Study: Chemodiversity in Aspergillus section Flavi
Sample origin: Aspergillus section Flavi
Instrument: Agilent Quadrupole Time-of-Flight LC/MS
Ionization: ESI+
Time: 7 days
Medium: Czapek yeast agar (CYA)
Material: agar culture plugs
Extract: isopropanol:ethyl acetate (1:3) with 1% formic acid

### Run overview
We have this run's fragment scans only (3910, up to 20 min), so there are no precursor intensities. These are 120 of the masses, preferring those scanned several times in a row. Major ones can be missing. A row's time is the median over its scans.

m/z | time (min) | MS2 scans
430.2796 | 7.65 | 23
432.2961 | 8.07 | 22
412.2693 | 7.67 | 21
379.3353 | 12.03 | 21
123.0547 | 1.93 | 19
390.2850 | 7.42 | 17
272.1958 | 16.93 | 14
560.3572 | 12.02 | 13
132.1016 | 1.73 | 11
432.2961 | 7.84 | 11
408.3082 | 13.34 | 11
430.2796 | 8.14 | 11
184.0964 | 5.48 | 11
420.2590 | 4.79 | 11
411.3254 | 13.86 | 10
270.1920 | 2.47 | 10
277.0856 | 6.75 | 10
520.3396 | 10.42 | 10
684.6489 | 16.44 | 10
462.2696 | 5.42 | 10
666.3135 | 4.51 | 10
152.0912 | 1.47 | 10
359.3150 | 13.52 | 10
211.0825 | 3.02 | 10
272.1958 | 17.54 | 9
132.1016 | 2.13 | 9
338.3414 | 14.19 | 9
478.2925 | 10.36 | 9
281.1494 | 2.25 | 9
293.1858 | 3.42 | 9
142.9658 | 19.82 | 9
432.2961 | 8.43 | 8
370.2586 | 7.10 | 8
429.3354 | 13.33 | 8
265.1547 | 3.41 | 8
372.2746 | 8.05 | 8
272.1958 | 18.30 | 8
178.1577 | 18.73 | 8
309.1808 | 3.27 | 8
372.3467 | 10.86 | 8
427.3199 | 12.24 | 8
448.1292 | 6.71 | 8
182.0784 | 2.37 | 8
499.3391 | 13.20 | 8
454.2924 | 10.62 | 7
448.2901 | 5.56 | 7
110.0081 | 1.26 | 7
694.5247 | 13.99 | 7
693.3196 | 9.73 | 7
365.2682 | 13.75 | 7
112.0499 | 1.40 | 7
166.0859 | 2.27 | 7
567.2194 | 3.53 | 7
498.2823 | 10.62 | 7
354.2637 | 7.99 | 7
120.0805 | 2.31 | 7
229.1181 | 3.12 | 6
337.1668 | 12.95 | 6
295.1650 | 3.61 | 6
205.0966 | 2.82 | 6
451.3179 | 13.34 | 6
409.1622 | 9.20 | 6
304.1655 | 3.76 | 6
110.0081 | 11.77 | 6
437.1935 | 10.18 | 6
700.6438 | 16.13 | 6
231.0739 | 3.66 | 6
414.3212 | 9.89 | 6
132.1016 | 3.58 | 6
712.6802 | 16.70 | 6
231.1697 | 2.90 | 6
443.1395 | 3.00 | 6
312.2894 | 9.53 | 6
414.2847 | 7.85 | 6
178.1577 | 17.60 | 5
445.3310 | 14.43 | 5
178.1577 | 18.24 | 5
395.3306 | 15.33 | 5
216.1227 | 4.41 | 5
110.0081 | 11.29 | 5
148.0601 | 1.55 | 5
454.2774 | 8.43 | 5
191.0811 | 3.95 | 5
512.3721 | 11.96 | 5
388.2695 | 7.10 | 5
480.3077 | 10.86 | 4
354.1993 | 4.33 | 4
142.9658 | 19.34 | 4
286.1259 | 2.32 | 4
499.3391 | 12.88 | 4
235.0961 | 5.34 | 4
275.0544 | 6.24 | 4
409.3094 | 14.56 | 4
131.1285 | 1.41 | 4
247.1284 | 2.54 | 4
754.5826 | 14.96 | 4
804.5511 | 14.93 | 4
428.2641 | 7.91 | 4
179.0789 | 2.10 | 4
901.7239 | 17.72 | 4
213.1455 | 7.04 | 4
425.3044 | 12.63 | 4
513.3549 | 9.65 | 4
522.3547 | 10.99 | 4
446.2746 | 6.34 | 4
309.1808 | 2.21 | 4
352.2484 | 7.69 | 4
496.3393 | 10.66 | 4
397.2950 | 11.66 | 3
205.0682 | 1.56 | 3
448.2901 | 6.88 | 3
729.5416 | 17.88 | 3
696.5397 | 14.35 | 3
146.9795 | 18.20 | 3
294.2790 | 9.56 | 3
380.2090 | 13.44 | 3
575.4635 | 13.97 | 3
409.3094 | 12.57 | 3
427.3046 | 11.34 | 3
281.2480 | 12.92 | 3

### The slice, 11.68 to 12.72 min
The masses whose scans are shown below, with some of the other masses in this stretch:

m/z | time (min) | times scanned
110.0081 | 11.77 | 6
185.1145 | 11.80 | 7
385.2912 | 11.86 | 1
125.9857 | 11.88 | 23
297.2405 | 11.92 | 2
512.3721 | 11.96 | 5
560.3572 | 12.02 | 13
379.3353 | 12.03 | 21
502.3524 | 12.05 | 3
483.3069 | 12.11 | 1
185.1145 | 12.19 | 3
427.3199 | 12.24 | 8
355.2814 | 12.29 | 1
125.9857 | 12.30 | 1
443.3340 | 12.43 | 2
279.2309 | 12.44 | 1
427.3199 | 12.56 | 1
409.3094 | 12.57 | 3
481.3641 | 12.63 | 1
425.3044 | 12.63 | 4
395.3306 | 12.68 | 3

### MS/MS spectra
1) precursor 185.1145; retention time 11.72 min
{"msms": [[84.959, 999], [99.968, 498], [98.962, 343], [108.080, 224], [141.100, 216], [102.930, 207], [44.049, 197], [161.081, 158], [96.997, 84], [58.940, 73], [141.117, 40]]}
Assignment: Likely inorganic or metal-containing ion. (p = 0.80)

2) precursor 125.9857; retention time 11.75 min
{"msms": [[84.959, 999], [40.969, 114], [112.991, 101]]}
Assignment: Likely inorganic or metal-containing ion. (p = 0.65)

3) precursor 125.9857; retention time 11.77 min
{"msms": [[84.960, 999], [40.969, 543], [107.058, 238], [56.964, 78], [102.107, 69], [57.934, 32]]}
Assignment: Likely inorganic or metal-containing ion. (p = 0.80)

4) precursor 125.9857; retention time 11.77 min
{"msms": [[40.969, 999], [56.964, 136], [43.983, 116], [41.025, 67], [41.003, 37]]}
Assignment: Likely inorganic or metal-containing ion. (p = 0.80)

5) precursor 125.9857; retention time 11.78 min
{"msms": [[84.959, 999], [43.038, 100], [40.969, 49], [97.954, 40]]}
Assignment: Likely inorganic or metal-containing ion. (p = 0.65)

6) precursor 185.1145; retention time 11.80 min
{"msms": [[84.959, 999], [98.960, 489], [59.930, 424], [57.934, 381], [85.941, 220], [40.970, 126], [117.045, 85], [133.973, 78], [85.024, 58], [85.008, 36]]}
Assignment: Likely inorganic or metal-containing ion. A better scan would help confirm this. (p = 0.78)

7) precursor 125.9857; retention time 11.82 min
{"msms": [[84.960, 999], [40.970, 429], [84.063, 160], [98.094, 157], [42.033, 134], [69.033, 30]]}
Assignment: Likely inorganic or metal-containing ion. A better scan would help confirm this. (p = 0.78)

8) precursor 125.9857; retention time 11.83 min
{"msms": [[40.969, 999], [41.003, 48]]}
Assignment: Likely inorganic or metal-containing ion. A better scan would help confirm this. (p = 0.78)

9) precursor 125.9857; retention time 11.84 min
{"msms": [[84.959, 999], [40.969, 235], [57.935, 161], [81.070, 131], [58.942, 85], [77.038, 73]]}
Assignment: Likely inorganic or metal-containing ion. A better scan would help confirm this. (p = 0.78)

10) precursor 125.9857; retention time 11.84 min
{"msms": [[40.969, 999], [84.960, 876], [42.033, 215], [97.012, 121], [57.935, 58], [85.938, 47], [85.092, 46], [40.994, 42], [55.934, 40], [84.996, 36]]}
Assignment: Likely inorganic or metal-containing ion. (p = 0.80)

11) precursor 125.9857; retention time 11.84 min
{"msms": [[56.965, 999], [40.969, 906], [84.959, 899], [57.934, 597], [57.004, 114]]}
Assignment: Likely inorganic or metal-containing ion. (p = 0.80)

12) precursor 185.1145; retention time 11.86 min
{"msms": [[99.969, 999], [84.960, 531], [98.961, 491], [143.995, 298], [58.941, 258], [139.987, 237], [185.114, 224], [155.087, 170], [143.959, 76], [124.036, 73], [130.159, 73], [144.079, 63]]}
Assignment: Likely inorganic or metal-containing ion. (p = 0.80)

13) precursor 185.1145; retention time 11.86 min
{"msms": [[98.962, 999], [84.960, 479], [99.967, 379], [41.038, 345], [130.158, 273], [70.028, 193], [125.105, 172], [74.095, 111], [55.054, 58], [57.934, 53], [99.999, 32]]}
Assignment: Likely inorganic or metal-containing ion. (p = 0.80)

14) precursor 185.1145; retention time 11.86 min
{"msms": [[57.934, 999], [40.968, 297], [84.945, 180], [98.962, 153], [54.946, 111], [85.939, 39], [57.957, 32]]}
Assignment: Likely inorganic or metal-containing ion. A better scan would help confirm this. (p = 0.78)

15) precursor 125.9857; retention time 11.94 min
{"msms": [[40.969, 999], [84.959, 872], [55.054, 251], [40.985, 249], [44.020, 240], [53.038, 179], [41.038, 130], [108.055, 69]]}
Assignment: Likely inorganic or metal-containing ion. (p = 0.80)

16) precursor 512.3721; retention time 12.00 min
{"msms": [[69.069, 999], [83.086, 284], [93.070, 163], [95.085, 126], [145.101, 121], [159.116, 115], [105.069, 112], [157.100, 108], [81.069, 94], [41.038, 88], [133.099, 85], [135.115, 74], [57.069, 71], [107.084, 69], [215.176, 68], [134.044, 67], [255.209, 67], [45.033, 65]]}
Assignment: Ion formula C32H50NO4+; adduct and structure open. (p = 0.96). Likely class: Steroids and steroid derivatives.
Fragment ions:
- 41.038 = C3H5+
- 45.033 = C2H5O+
- 57.069 = C4H9+
- 69.069 = C5H9+
- 81.069 = C6H9+
- 83.086 = C6H11+
- 93.070 = C7H9+
- 95.085 = C7H11+
- 105.069 = C8H9+
- 134.044 = C4H8NO4+
- 145.101 = C11H13+
- 157.100 = C12H13+
- 159.116 = C12H15+

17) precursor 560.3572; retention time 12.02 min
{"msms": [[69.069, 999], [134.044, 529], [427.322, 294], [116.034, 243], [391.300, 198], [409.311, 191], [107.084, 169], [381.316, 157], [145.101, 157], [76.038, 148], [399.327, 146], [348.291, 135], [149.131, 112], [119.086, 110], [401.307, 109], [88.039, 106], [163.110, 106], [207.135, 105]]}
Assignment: Tentative composition C32H50NO7+. (p = 0.55).
Fragment ions:
- 69.069 = C5H9+
- 76.038 = C2H6NO2+
- 88.039 = C3H6NO2+
- 116.034 = C4H6NO3+
- 119.086 = C9H11+
- 134.044 = C4H8NO4+
- 145.101 = C11H13+
- 401.307 = C29H39N+•
- 427.322 = C31H41N+•

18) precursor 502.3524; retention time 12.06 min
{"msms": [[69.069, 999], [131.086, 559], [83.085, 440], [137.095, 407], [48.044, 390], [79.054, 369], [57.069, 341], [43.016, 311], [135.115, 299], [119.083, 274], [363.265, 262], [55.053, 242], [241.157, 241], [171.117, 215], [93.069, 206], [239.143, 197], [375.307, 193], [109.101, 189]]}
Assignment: Tentative composition C30H48NO5+. (p = 0.71).
Fragment ions:
- 57.069 = C4H9+
- 69.069 = C5H9+
- 79.054 = C6H7+
- 83.085 = C6H11+
- 93.069 = C7H9+
- 109.101 = C8H13+
- 137.095 = C9H13O+
- 171.117 = C13H15+
- 239.143 = C17H19O+

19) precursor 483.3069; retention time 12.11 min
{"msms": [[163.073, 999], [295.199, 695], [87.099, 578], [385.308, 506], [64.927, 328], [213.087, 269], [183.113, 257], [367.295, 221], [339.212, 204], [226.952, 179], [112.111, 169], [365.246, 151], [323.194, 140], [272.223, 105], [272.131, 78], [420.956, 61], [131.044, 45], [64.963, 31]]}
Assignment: Ion formula C28H44NaO5+; adduct and structure open. A better scan would help confirm this.

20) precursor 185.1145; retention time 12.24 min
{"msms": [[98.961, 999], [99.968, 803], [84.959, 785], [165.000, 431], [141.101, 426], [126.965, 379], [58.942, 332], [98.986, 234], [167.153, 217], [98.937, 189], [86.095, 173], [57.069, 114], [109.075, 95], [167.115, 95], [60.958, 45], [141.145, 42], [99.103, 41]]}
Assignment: Likely inorganic or metal-containing ion. A better scan would help confirm this. (p = 0.78)

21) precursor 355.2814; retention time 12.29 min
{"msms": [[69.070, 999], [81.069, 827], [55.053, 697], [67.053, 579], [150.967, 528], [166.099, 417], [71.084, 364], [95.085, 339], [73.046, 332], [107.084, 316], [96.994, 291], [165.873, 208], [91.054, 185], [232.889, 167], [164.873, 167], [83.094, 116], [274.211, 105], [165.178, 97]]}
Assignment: Fragments with one fitting formula: 95.085 C7H11+, 91.054 C7H7+, 81.069 C6H9+.

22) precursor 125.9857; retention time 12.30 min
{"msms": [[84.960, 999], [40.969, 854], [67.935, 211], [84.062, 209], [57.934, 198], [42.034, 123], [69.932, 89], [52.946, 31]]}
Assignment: Likely inorganic or metal-containing ion. A better scan would help confirm this. (p = 0.78)

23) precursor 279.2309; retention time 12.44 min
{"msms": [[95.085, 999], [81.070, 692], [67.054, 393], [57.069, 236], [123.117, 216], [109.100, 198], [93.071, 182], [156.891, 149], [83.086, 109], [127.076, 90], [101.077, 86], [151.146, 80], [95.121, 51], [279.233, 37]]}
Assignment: Ion formula C18H31O2+; adduct and structure open. (p = 1.00). Likely class: Fatty Acyls.
Fragment ions:
- 57.069 = C4H9+
- 67.054 = C5H7+
- 81.070 = C6H9+
- 83.086 = C6H11+
- 95.085 = C7H11+
- 109.100 = C8H13+
- 123.117 = C9H15+
- 279.233 = C18H31O2+ (precursor)

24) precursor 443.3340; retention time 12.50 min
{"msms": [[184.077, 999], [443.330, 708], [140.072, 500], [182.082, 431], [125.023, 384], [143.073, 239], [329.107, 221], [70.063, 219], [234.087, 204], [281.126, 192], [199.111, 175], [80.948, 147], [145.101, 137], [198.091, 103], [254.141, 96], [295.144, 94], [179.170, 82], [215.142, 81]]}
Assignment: Fragments with one fitting formula: 145.101 C11H13+, 125.023 C6H5O3+.

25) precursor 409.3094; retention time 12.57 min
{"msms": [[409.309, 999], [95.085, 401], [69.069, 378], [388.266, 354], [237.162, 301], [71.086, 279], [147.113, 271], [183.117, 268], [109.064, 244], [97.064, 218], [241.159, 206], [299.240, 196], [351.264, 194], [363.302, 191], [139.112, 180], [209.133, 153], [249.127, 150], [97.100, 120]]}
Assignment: Tentative composition C28H41O2+. (p = 0.74). Likely class: Steroids and steroid derivatives.
Fragment ions:
- 69.069 = C5H9+
- 71.086 = C5H11+
- 95.085 = C7H11+
- 97.064 = C6H9O+
- 97.100 = C7H13+
- 109.064 = C7H9O+
- 139.112 = C9H15O+
- 183.117 = C14H15+
- 209.133 = C16H17+
- 409.309 = C28H41O2+ (precursor)
Candidates, with the chance of each:
- 3beta,5alpha,9alpha-trihydroxyergosta-7,22-dien-6-one, CC(C)C(C)C=CC(C)C1CCC2C3=CC(=O)C4(O)CC(O)CCC4(C)C3(O)CCC21C as [M+H-2H2O]+ 0.04
- 24-hydroxylergosta-4,6,8(14),22-tetraen-3-one, CC(C=CC(C)(O)C(C)C)C1CCC2=C3C=CC4=CC(=O)CCC4(C)C3CCC21C as [M+H]+ 0.04
- ganodesterone, CC(C)C(C)C=CC(C)C1CCC2C3=CC(=O)C4=CC(=O)CCC4(C)C3CCC21C as [M+H]+ 0.03
- not listed 0.89

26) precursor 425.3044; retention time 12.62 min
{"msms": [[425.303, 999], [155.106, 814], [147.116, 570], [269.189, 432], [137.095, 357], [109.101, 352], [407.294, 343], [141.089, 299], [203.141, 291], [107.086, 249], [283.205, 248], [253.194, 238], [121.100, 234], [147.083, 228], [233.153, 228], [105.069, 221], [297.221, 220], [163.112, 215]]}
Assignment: Ion formula C28H41O3+; adduct and structure open. (p = 0.96).
Fragment ions:
- 105.069 = C8H9+
- 109.101 = C8H13+
- 121.100 = C9H13+
- 147.116 = C11H15+
- 155.106 = C9H15O2+
- 163.112 = C11H15O+
- 233.153 = C15H21O2+
- 253.194 = C19H25+
- 269.189 = C19H25O+
- 283.205 = C20H27O+
- 297.221 = C21H29O+
- 407.294 = C28H39O2+ (loss of H2O)
- 425.303 = C28H41O3+ (precursor)

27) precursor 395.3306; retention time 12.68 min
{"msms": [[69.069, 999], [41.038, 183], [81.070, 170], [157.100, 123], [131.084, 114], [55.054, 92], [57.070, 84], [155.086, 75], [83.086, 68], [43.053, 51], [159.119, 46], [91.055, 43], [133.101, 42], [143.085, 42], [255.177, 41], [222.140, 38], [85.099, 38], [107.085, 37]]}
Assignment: Likely formula C28H42O ([M+H]+, ion C28H43O+). (p = 0.78).
Fragment ions:
- 41.038 = C3H5+
- 55.054 = C4H7+
- 57.070 = C4H9+
- 69.069 = C5H9+
- 81.070 = C6H9+
- 83.086 = C6H11+
- 131.084 = C10H11+
- 133.101 = C10H13+
- 143.085 = C11H11+
- 155.086 = C12H11+
- 157.100 = C12H13+

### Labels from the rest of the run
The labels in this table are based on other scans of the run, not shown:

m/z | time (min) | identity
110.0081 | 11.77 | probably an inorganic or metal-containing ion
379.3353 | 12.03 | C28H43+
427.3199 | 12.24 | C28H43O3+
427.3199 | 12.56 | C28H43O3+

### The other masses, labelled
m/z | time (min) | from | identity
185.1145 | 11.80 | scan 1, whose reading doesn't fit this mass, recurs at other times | no label (perhaps background, or a peak's tail)
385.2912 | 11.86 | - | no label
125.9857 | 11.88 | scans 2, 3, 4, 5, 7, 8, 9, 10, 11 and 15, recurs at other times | probably an inorganic or metal-containing ion (perhaps background, or a peak's tail)
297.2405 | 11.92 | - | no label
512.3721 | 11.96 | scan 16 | C32H50NO4+
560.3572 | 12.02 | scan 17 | tentatively C32H50NO7+
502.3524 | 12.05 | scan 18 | tentatively C30H48NO5+
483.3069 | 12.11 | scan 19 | probably C28H44NaO5+
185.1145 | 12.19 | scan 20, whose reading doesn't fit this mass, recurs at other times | no label (perhaps background, or a peak's tail)
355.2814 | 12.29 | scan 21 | no label
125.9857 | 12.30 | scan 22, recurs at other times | probably an inorganic or metal-containing ion (perhaps background, or a peak's tail)
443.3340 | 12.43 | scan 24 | no label
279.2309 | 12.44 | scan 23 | C18H31O2+
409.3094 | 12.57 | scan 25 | tentatively C28H41O2+
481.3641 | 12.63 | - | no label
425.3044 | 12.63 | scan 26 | C28H41O3+
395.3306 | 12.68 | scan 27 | probably C28H42O [M+H]+